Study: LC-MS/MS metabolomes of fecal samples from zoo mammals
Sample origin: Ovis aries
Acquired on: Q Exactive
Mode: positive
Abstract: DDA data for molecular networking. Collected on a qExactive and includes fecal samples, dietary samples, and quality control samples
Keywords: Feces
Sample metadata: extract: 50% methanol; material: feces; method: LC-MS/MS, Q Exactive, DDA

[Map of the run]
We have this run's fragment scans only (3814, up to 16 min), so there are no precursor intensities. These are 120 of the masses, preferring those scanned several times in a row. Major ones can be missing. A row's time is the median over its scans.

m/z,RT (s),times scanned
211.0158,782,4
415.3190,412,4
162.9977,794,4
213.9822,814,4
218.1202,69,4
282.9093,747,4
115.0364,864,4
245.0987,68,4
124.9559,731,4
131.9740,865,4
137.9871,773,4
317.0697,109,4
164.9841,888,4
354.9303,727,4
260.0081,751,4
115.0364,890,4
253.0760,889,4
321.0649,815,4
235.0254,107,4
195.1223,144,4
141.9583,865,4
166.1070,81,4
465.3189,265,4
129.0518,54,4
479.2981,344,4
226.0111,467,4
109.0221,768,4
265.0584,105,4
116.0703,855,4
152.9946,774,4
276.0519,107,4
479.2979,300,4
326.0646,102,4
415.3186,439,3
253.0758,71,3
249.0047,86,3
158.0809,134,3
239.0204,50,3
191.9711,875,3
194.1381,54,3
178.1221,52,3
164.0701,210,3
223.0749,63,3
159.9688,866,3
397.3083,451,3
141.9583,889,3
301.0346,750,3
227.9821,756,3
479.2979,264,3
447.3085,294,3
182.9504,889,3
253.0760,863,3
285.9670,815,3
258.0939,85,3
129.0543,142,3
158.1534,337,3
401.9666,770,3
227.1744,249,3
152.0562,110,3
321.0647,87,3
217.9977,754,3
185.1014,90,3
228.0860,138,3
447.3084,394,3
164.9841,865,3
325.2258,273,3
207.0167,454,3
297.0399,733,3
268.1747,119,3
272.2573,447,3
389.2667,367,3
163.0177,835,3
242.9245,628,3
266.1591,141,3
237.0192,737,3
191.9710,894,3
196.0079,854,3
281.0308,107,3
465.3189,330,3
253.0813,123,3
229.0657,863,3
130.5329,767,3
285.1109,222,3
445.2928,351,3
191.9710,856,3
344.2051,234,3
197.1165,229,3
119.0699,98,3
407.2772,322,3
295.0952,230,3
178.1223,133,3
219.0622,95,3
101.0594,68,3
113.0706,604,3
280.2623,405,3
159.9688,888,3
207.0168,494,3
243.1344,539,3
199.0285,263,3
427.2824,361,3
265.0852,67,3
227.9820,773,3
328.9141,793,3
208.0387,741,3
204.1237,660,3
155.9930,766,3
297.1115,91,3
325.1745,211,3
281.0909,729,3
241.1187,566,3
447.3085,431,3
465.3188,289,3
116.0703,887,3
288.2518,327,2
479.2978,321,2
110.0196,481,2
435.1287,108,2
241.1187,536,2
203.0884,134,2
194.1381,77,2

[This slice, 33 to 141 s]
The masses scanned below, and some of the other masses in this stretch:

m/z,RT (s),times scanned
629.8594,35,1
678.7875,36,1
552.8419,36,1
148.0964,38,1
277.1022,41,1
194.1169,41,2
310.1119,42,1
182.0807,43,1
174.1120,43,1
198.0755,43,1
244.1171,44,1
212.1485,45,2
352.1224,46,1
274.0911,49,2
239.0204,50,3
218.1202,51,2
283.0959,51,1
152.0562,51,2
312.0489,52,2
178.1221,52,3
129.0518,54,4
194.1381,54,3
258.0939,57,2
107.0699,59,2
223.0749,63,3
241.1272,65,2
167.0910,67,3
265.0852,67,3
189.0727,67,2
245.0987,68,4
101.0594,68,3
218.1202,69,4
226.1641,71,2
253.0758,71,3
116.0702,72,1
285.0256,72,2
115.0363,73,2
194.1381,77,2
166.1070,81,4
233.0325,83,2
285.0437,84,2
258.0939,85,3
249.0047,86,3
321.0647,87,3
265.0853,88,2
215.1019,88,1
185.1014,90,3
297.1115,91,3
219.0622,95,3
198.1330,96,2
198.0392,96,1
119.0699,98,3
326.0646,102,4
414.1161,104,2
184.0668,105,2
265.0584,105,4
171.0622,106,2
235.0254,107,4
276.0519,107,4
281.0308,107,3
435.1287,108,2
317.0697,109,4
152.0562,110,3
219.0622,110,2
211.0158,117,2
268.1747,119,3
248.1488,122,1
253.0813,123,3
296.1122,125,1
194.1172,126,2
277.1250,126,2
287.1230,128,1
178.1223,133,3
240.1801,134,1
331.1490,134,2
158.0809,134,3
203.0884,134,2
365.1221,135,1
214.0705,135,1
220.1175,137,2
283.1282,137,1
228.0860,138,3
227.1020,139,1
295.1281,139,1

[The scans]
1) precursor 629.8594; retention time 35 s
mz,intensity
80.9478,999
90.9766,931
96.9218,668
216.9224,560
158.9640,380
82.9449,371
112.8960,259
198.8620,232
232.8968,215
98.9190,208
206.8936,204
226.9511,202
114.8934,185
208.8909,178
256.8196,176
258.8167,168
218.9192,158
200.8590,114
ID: Likely inorganic or metal-containing ion. (p = 0.65)

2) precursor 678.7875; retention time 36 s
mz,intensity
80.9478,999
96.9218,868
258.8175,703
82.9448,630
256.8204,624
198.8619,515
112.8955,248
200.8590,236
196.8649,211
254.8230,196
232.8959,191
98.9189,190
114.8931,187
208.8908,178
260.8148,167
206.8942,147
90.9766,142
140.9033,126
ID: Likely inorganic or metal-containing ion. (p = 0.65)

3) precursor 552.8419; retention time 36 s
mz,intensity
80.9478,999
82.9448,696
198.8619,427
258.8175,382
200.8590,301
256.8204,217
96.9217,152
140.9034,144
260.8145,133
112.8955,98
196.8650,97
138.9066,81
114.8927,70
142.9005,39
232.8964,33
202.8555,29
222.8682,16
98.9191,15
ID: Likely inorganic or metal-containing ion. (p = 0.65)

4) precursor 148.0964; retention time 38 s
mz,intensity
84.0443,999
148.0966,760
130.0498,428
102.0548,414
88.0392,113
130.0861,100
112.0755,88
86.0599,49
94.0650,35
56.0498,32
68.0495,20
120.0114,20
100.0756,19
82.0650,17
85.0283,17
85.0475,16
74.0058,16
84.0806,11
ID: The ion is C6H14NO3+. (p = 1.00).
Peak assignments:
148.0966: C6H14NO3+ (precursor)
130.0861: C6H12NO2+
112.0755: C6H10NO+
102.0548: C4H8NO2+
88.0392: C3H6NO2+
86.0599: C4H8NO+
84.0443: C4H6NO+

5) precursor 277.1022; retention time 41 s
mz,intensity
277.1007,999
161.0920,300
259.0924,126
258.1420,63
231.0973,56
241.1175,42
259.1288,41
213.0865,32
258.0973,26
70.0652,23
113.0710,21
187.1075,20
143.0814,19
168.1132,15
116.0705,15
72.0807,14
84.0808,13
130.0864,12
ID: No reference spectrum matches. No confident formula. Losses from the precursor: H2O to 259.0924, CH2O2 to 231.0973, CH2O2 + H2O to 213.0865. Low-mass fragments fit 161.0920 C6H13N2O3+, 143.0814 C6H11N2O2+, 113.0710 C5H9N2O+, 70.0652 C4H8N+.

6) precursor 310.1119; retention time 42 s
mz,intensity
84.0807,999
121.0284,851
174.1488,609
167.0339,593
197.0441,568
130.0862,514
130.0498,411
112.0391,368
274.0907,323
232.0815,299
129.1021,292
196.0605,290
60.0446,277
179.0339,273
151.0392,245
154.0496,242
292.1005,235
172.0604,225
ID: Tentatively N-acetylneuraminate, CC(=O)NC1C(O)CC(O)(C(=O)O)OC1C(O)C(O)CO or a related isomer (C11H19NO9, [M+H]+). (p = 0.67).
Peak assignments:
232.0815: C9H14NO6+
197.0441: C9H9O5+
196.0605: C9H10NO4+
179.0339: C9H7O4+
172.0604: C7H10NO4+
167.0339: C8H7O4+
154.0496: C7H8NO3+
151.0392: C8H7O3+
130.0862: C6H12NO2+
130.0498: C5H8NO3+
121.0284: C7H5O2+
112.0391: C5H6NO2+
84.0807: C5H10N+
60.0446: C2H6NO+
Ranked candidates for C11H19NO9 [M+H]+:
N-acetylneuraminate, CC(=O)NC1C(O)CC(O)(C(=O)O)OC1C(O)C(O)CO 0.17
Aceneuramic acid, CC(=O)NC(C(O)CC(=O)C(=O)O)C(O)C(O)C(O)CO 0.16
CC(=O)NC1C(C(=O)O)OC(C(O)C(O)CO)C(O)C1O 0.06
CC(=O)NC(C(O)C(O)CO)C1OC(O)(C(=O)O)CC1O 0.04
CC(=O)NC1C(O)CC2(OC1C(O)C(O)CO)OC2(O)O 0.04
not listed 0.53

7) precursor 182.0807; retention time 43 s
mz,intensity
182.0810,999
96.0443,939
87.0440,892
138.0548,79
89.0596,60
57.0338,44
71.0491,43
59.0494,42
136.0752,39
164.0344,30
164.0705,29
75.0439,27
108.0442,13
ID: The ion is C9H12NO3+. (p = 1.00).
Peak assignments:
182.0810: C9H12NO3+ (precursor)
138.0548: C7H8NO2+
136.0752: C8H10NO+
96.0443: C5H6NO+
89.0596: C4H9O2+
87.0440: C4H7O2+
71.0491: C4H7O+
59.0494: C3H7O+
57.0338: C3H5O+
Ranked candidates for C9H11NO3 [M+H]+:
4-(4-oxo-1-pyridinyl)butanoic acid, O=C(O)CCCn1ccc(=O)cc1 0.06
4-(2-oxo-1-pyridinyl)butanoic acid, O=C(O)CCCn1ccccc1=O 0.04
O=C([O-])CCC[n+]1cccc(O)c1 (in silico) 0.04
not listed 0.86

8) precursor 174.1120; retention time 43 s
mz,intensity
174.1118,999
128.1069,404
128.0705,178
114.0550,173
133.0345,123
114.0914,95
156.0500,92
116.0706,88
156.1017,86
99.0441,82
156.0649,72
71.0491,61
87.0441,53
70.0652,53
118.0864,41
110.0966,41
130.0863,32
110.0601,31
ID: Likely formula C8H15NO3 ([M+H]+, ion C8H16NO3+). (p = 0.89).
Peak assignments:
174.1118: C8H16NO3+ (precursor)
156.1017: C8H14NO2+
130.0863: C6H12NO2+
128.1069: C7H14NO+
128.0705: C6H10NO2+
118.0864: C5H12NO2+
116.0706: C5H10NO2+
114.0914: C6H12NO+
114.0550: C5H8NO2+
110.0966: C7H12N+
110.0601: C6H8NO+
99.0441: C5H7O2+
87.0441: C4H7O2+
71.0491: C4H7O+
70.0652: C4H8N+

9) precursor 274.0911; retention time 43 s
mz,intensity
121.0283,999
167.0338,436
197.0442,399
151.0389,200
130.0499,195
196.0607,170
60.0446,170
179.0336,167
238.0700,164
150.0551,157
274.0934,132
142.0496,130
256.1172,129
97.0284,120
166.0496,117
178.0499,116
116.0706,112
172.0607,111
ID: The ion is C11H16NO7+. (p = 1.00).
Peak assignments:
274.0934: C11H16NO7+ (precursor)
238.0700: C11H12NO5+
197.0442: C9H9O5+
196.0607: C9H10NO4+
179.0336: C9H7O4+
178.0499: C9H8NO3+
172.0607: C7H10NO4+
167.0338: C8H7O4+
166.0496: C8H8NO3+
151.0389: C8H7O3+
150.0551: C8H8NO2+
142.0496: C6H8NO3+
130.0499: C5H8NO3+
121.0283: C7H5O2+
116.0706: C5H10NO2+
97.0284: C5H5O2+
60.0446: C2H6NO+

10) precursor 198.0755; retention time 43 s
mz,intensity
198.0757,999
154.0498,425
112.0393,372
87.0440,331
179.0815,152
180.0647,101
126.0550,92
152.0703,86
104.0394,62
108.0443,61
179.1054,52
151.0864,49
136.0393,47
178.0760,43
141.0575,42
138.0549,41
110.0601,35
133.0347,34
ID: The ion is C9H12NO4+. (p = 0.99).
Peak assignments:
198.0757: C9H12NO4+ (precursor)
180.0647: C9H10NO3+
154.0498: C7H8NO3+
152.0703: C8H10NO2+
138.0549: C7H8NO2+
136.0393: C7H6NO2+
126.0550: C6H8NO2+
112.0393: C5H6NO2+
110.0601: C6H8NO+
108.0443: C6H6NO+
87.0440: C4H7O2+

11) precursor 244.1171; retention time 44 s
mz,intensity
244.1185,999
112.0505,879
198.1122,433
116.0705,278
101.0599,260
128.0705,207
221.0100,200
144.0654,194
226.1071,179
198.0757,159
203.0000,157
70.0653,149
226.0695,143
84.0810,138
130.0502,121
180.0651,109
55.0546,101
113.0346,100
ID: The ion is C11H18NO5+. This ion alone may not settle the call. (p = 0.95).
Peak assignments:
244.1185: C11H18NO5+ (precursor)
226.1071: C11H16NO4+
198.1122: C10H16NO3+
198.0757: C9H12NO4+
180.0651: C9H10NO3+
144.0654: C6H10NO3+
130.0502: C5H8NO3+
128.0705: C6H10NO2+
116.0705: C5H10NO2+
101.0599: C5H9O2+
84.0810: C5H10N+
70.0653: C4H8N+
55.0546: C4H7+

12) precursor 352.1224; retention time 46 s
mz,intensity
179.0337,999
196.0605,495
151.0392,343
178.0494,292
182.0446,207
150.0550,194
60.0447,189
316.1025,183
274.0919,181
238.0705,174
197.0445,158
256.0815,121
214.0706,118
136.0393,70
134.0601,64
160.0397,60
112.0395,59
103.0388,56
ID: Tentatively N-Acetyl-9-O-acetylneuraminic acid, CC(=O)NC1C(O)CC(O)(C(=O)O)OC1C(O)C(O)COC(C)=O or a related isomer (C13H21NO10, [M+H]+). (p = 0.51).
Peak assignments:
316.1025: C13H18NO8+
274.0919: C11H16NO7+
256.0815: C11H14NO6+
238.0705: C11H12NO5+
214.0706: C9H12NO5+
182.0446: C8H8NO4+
179.0337: C9H7O4+
178.0494: C9H8NO3+
160.0397: C9H6NO2+
151.0392: C8H7O3+
150.0550: C8H8NO2+
136.0393: C7H6NO2+
134.0601: C8H8NO+
112.0395: C5H6NO2+
103.0388: C4H7O3+
60.0447: C2H6NO+
Ranked candidates for C13H21NO10 [M+H]+:
N-Acetyl-9-O-acetylneuraminic acid, CC(=O)NC1C(O)CC(O)(C(=O)O)OC1C(O)C(O)COC(C)=O 0.38
7-O-Acetyl-N-acetylneuraminic acid, CC(=O)NC1C(O)CC(O)(C(=O)O)OC1C(OC(C)=O)C(O)CO 0.07
CC(=O)OCC(O)C(O)C1OC(O)(C(=O)O)CC(O)(C(C)=O)C1N 0.04
CC(=O)NC1C(OC(C)=O)CC(O)(C(=O)O)OC1C(O)C(O)CO 0.04
not listed 0.47

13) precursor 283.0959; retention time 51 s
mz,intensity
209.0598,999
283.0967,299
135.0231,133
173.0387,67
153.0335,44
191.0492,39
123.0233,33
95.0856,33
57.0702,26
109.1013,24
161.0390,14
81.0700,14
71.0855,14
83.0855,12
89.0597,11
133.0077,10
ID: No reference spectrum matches. Tentative formulas, best first: C17H15O4+ 0.80.

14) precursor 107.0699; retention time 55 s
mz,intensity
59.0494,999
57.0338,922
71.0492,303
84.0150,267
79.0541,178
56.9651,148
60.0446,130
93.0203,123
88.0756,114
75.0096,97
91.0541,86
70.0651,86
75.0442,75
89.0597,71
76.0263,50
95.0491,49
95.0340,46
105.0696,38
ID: Likely formula C4H10O3 ([M+H]+, ion C4H11O3+). (p = 1.00).
Peak assignments:
89.0597: C4H9O2+
75.0442: C3H7O2+
71.0492: C4H7O+
59.0494: C3H7O+
57.0338: C3H5O+
Ranked candidates for C4H10O3 [M+H]+:
1-Deoxy-threitol, CC(O)C(O)CO 0.44
1,2,4-Butanetriol, OCCC(O)CO 0.07
2-(hydroxymethyl)propane-1,3-diol, OCC(CO)CO 0.03
not listed 0.46

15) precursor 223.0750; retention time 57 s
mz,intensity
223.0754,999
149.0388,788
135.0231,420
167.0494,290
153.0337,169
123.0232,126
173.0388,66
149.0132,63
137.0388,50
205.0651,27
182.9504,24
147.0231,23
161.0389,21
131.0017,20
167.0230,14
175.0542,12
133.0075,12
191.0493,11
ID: The ion is C10H16NaO2S+. This ion alone may not settle the call. (p = 0.93).
Peak assignments:
223.0754: C10H16NaO2S+ (precursor)
167.0494: C7H12NaOS+
153.0337: C6H10NaOS+
149.0388: C7H10NaS+
137.0388: C6H10NaS+
135.0231: C6H8NaS+
123.0232: C5H8NaS+

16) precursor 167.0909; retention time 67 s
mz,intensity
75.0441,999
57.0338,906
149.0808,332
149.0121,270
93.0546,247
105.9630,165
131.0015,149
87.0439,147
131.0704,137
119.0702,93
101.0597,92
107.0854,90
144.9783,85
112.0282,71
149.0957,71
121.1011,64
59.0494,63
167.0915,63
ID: Likely formula C6H14O5 ([M+H]+, ion C6H15O5+). (p = 1.00).
Peak assignments:
167.0915: C6H15O5+ (precursor)
149.0808: C6H13O4+
131.0704: C6H11O3+
119.0702: C5H11O3+
101.0597: C5H9O2+
93.0546: C3H9O3+
87.0439: C4H7O2+
75.0441: C3H7O2+
59.0494: C3H7O+
57.0338: C3H5O+
Ranked candidates for C6H14O5 [M+H]+:
Diglycerol, OCC(O)COCC(O)CO 0.48
not listed 0.52

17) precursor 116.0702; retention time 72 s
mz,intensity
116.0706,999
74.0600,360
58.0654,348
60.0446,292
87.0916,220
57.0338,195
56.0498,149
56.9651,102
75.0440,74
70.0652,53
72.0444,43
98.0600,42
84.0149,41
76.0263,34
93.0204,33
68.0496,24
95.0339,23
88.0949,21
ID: Likely formula C5H9NO2 ([M+H]+, ion C5H10NO2+). (p = 0.96).
Peak assignments:
116.0706: C5H10NO2+ (precursor)
98.0600: C5H8NO+
75.0440: C3H7O2+
74.0600: C3H8NO+
72.0444: C3H6NO+
70.0652: C4H8N+
68.0496: C4H6N+
60.0446: C2H6NO+
58.0654: C3H8N+
57.0338: C3H5O+
56.0498: C3H6N+

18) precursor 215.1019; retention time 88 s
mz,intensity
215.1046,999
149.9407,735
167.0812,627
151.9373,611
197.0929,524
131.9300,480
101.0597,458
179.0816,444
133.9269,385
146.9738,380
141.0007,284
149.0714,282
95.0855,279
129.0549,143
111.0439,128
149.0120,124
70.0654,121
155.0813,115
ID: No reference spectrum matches. No confident formula. Losses from the precursor: H2O to 197.0929, 2 H2O to 179.0816, C2H4O2 to 155.0813. Low-mass fragments fit 167.0812 C8H11N2O2+, 155.0813 C7H11N2O2+, 129.0549 C6H9O3+, 111.0439 C6H7O2+, 101.0597 C5H9O2+, 70.0654 C4H8N+.

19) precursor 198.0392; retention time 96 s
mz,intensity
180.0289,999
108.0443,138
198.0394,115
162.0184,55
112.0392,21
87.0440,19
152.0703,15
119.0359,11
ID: Likely formula C8H7NO5 ([M+H]+, ion C8H8NO5+). (p = 0.93).
Peak assignments:
198.0394: C8H8NO5+ (precursor)
180.0289: C8H6NO4+
108.0443: C6H6NO+
Ranked candidates for C8H7NO5 [M+H]+:
2-amino-5-hydroxybenzene-1,3-dicarboxylic acid, Nc1c(C(=O)O)cc(O)cc1C(=O)O 0.16
Ichiba acid, Cc1ncc(C(=O)O)c(C(=O)O)c1O 0.05
not listed 0.79

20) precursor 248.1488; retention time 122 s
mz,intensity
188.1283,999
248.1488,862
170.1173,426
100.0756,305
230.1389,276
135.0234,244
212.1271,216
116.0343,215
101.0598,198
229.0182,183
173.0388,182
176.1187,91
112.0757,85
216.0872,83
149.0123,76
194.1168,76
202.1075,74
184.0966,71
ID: Likely formula C11H21NO5 ([M+H]+, ion C11H22NO5+). (p = 0.96).
Peak assignments:
248.1488: C11H22NO5+ (precursor)
230.1389: C11H20NO4+
212.1271: C11H18NO3+
202.1075: C9H16NO4+
194.1168: C11H16NO2+
188.1283: C9H18NO3+
184.0966: C9H14NO3+
170.1173: C9H16NO2+
116.0343: C4H6NO3+
112.0757: C6H10NO+
101.0598: C5H9O2+
100.0756: C5H10NO+

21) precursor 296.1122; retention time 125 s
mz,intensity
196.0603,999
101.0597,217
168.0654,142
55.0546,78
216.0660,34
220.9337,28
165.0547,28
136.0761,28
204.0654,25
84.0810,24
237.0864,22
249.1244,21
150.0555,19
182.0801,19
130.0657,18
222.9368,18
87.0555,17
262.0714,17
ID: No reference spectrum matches. Tentative formulas, best first: C14H18NO6+ 0.63. The first would be C14H17NO6 as [M+H]+. Assuming C14H18NO6+: assigned product ions: 196.0603 C9H10NO4+, 168.0654 C8H10NO3+, 101.0597 C5H9O2+, 55.0546 C4H7+.

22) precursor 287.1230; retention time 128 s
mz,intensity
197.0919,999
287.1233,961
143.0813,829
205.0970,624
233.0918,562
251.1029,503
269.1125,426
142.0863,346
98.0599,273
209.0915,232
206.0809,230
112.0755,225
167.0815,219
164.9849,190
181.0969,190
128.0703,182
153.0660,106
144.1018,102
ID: The ion is C12H19N2O6+. (p = 0.99).
Peak assignments:
287.1233: C12H19N2O6+ (precursor)
269.1125: C12H17N2O5+
251.1029: C12H15N2O4+
233.0918: C12H13N2O3+
209.0915: C10H13N2O3+
206.0809: C11H12NO3+
205.0970: C11H13N2O2+
197.0919: C9H13N2O3+
181.0969: C9H13N2O2+
167.0815: C8H11N2O2+
153.0660: C7H9N2O2+
144.1018: C7H14NO2+
143.0813: C6H11N2O2+
142.0863: C7H12NO2+
128.0703: C6H10NO2+
112.0755: C6H10NO+
98.0599: C5H8NO+

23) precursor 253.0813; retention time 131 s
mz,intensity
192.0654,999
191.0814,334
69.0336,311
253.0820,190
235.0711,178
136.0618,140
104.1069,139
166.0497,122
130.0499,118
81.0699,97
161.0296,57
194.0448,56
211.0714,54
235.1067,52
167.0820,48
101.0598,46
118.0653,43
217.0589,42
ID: Tentative composition C11H13N2O5+. (p = 0.51).
Peak assignments:
253.0820: C11H13N2O5+ (precursor)
235.0711: C11H11N2O4+
211.0714: C9H11N2O4+
194.0448: C9H8NO4+
192.0654: C10H10NO3+
191.0814: C10H11N2O2+
167.0820: C8H11N2O2+
166.0497: C8H8NO3+
130.0499: C5H8NO3+
118.0653: C8H8N+
101.0598: C5H9O2+
81.0699: C6H9+
69.0336: C4H5O+

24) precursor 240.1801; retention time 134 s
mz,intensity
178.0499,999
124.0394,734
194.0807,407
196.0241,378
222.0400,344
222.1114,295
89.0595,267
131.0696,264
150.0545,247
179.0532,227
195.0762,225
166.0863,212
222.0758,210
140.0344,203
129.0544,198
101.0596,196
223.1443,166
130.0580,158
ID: Tentative composition C10H26NO5+. This scan alone may not settle the call. Much of the strong signal is not assigned to this ion.

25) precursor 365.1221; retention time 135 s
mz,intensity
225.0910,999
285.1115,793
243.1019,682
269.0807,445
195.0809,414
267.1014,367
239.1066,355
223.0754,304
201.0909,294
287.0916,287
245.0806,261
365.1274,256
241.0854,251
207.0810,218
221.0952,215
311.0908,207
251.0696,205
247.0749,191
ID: Tentative composition C18H21O8+. (p = 0.59).
Peak assignments:
311.0908: C18H15O5+
287.0916: C16H15O5+
285.1115: C17H17O4+
269.0807: C16H13O4+
267.1014: C17H15O3+
251.0696: C16H11O3+
247.0749: C17H11O2+
245.0806: C14H13O4+
243.1019: C15H15O3+
241.0854: C15H13O3+
239.1066: C16H15O2+
225.0910: C15H13O2+
223.0754: C15H11O2+
221.0952: C16H13O+
207.0810: C15H11O+
201.0909: C13H13O2+
195.0809: C14H11O+

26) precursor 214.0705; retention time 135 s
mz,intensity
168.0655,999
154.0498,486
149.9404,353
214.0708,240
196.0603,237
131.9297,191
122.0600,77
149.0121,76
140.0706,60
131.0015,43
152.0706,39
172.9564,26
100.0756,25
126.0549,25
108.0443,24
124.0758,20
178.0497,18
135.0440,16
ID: The ion is C9H12NO5+. (p = 0.98).
Peak assignments:
214.0708: C9H12NO5+ (precursor)
196.0603: C9H10NO4+
168.0655: C8H10NO3+
154.0498: C7H8NO3+
140.0706: C7H10NO2+
122.0600: C7H8NO+

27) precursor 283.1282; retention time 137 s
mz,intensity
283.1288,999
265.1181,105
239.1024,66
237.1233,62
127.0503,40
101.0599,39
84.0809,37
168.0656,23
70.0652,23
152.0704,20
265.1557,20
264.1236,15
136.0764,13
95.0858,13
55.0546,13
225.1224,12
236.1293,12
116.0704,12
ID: Tentative composition C13H19N2O5+. (p = 0.59).
Peak assignments:
283.1288: C13H19N2O5+ (precursor)
265.1181: C13H17N2O4+
239.1024: C11H15N2O4+
237.1233: C12H17N2O3+
225.1224: C11H17N2O3+
168.0656: C8H10NO3+
152.0704: C8H10NO2+
136.0764: C8H10NO+
127.0503: C5H7N2O2+
116.0704: C5H10NO2+
101.0599: C5H9O2+
95.0858: C7H11+
84.0809: C5H10N+
70.0652: C4H8N+
55.0546: C4H7+

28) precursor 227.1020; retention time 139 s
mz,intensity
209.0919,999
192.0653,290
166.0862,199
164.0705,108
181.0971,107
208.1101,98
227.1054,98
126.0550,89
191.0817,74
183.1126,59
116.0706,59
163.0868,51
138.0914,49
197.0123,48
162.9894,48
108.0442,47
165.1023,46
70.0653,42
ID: The ion is C10H15N2O4+. (p = 1.00).
Peak assignments:
209.0919: C10H13N2O3+
192.0653: C10H10NO3+
191.0817: C10H11N2O2+
183.1126: C9H15N2O2+
181.0971: C9H13N2O2+
166.0862: C9H12NO2+
165.1023: C9H13N2O+
164.0705: C9H10NO2+
163.0868: C9H11N2O+
138.0914: C8H12NO+
126.0550: C6H8NO2+
116.0706: C5H10NO2+
108.0442: C6H6NO+
70.0653: C4H8N+

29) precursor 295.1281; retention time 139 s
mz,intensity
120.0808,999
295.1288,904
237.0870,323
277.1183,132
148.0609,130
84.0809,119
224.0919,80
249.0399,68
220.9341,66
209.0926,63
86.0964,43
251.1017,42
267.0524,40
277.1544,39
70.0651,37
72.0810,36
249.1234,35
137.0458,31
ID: Tentative composition C14H19N2O5+. (p = 0.51).
Peak assignments:
295.1288: C14H19N2O5+ (precursor)
277.1183: C14H17N2O4+
251.1017: C12H15N2O4+
237.0870: C11H13N2O4+
224.0919: C11H14NO4+
209.0926: C10H13N2O3+
148.0609: C5H10NO4+
120.0808: C8H10N+
86.0964: C5H12N+
84.0809: C5H10N+

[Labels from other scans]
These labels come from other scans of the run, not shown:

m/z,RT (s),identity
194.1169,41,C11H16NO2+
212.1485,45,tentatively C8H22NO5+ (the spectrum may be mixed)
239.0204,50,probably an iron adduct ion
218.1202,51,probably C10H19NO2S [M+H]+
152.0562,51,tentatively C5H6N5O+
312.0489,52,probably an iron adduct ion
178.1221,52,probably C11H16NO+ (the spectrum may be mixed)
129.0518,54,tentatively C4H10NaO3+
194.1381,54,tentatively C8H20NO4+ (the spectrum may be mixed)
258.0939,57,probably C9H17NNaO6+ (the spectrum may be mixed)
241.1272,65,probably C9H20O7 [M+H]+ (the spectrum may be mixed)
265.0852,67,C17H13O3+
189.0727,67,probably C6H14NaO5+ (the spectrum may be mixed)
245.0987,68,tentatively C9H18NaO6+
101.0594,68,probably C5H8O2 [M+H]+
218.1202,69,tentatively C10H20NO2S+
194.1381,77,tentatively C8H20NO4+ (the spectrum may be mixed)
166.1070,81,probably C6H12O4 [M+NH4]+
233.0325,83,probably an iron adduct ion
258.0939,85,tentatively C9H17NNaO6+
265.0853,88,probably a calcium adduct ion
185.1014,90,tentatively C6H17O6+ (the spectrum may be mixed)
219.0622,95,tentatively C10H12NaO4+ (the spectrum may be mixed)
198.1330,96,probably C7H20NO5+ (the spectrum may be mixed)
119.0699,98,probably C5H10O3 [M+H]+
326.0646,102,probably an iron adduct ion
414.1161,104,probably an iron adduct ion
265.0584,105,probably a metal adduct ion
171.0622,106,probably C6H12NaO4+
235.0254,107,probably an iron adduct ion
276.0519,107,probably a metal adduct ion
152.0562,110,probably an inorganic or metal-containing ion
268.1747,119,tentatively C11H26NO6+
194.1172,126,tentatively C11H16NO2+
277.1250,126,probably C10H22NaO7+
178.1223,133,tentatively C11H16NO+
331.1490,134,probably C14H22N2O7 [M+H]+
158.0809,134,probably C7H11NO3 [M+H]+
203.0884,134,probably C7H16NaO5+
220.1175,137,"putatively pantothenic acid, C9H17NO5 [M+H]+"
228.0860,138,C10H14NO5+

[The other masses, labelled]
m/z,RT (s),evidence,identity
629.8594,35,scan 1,probably an inorganic or metal-containing ion
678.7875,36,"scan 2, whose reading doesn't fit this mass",unknown
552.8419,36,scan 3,probably an inorganic or metal-containing ion
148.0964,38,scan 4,C6H14NO3+
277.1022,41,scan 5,unknown
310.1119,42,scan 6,"tentatively N-acetylneuraminate or an isomer, C11H19NO9 [M+H]+"
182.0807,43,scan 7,C9H12NO3+
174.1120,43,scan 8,probably C8H15NO3 [M+H]+
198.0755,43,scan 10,C9H12NO4+
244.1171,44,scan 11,probably C11H18NO5+
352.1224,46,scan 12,"tentatively N-Acetyl-9-O-acetylneuraminic acid or an isomer, C13H21NO10 [M+H]+"
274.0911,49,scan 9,C11H16NO7+
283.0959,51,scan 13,unknown
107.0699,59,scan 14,probably C4H10O3 [M+H]+
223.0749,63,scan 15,probably C10H16NaO2S+
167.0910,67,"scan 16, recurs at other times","probably C6H14O5 [M+H]+ (perhaps background, or a peak's tail)"
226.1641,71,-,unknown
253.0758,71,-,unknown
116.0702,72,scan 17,probably C5H9NO2 [M+H]+
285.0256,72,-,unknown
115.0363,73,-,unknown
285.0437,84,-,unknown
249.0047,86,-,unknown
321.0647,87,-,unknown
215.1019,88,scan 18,unknown
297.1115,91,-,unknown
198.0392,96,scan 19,probably C8H7NO5 [M+H]+
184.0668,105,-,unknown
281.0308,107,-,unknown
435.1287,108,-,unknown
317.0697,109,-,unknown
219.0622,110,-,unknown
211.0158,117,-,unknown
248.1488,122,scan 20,probably C11H21NO5 [M+H]+
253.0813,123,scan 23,tentatively C11H13N2O5+
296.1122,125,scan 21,unknown
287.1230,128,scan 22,C12H19N2O6+
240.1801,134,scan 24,tentatively C10H26NO5+ (the spectrum may be mixed)
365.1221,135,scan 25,tentatively C18H21O8+
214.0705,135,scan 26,C9H12NO5+
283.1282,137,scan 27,tentatively C13H19N2O5+
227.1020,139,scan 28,C10H15N2O4+
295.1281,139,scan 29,tentatively C14H19N2O5+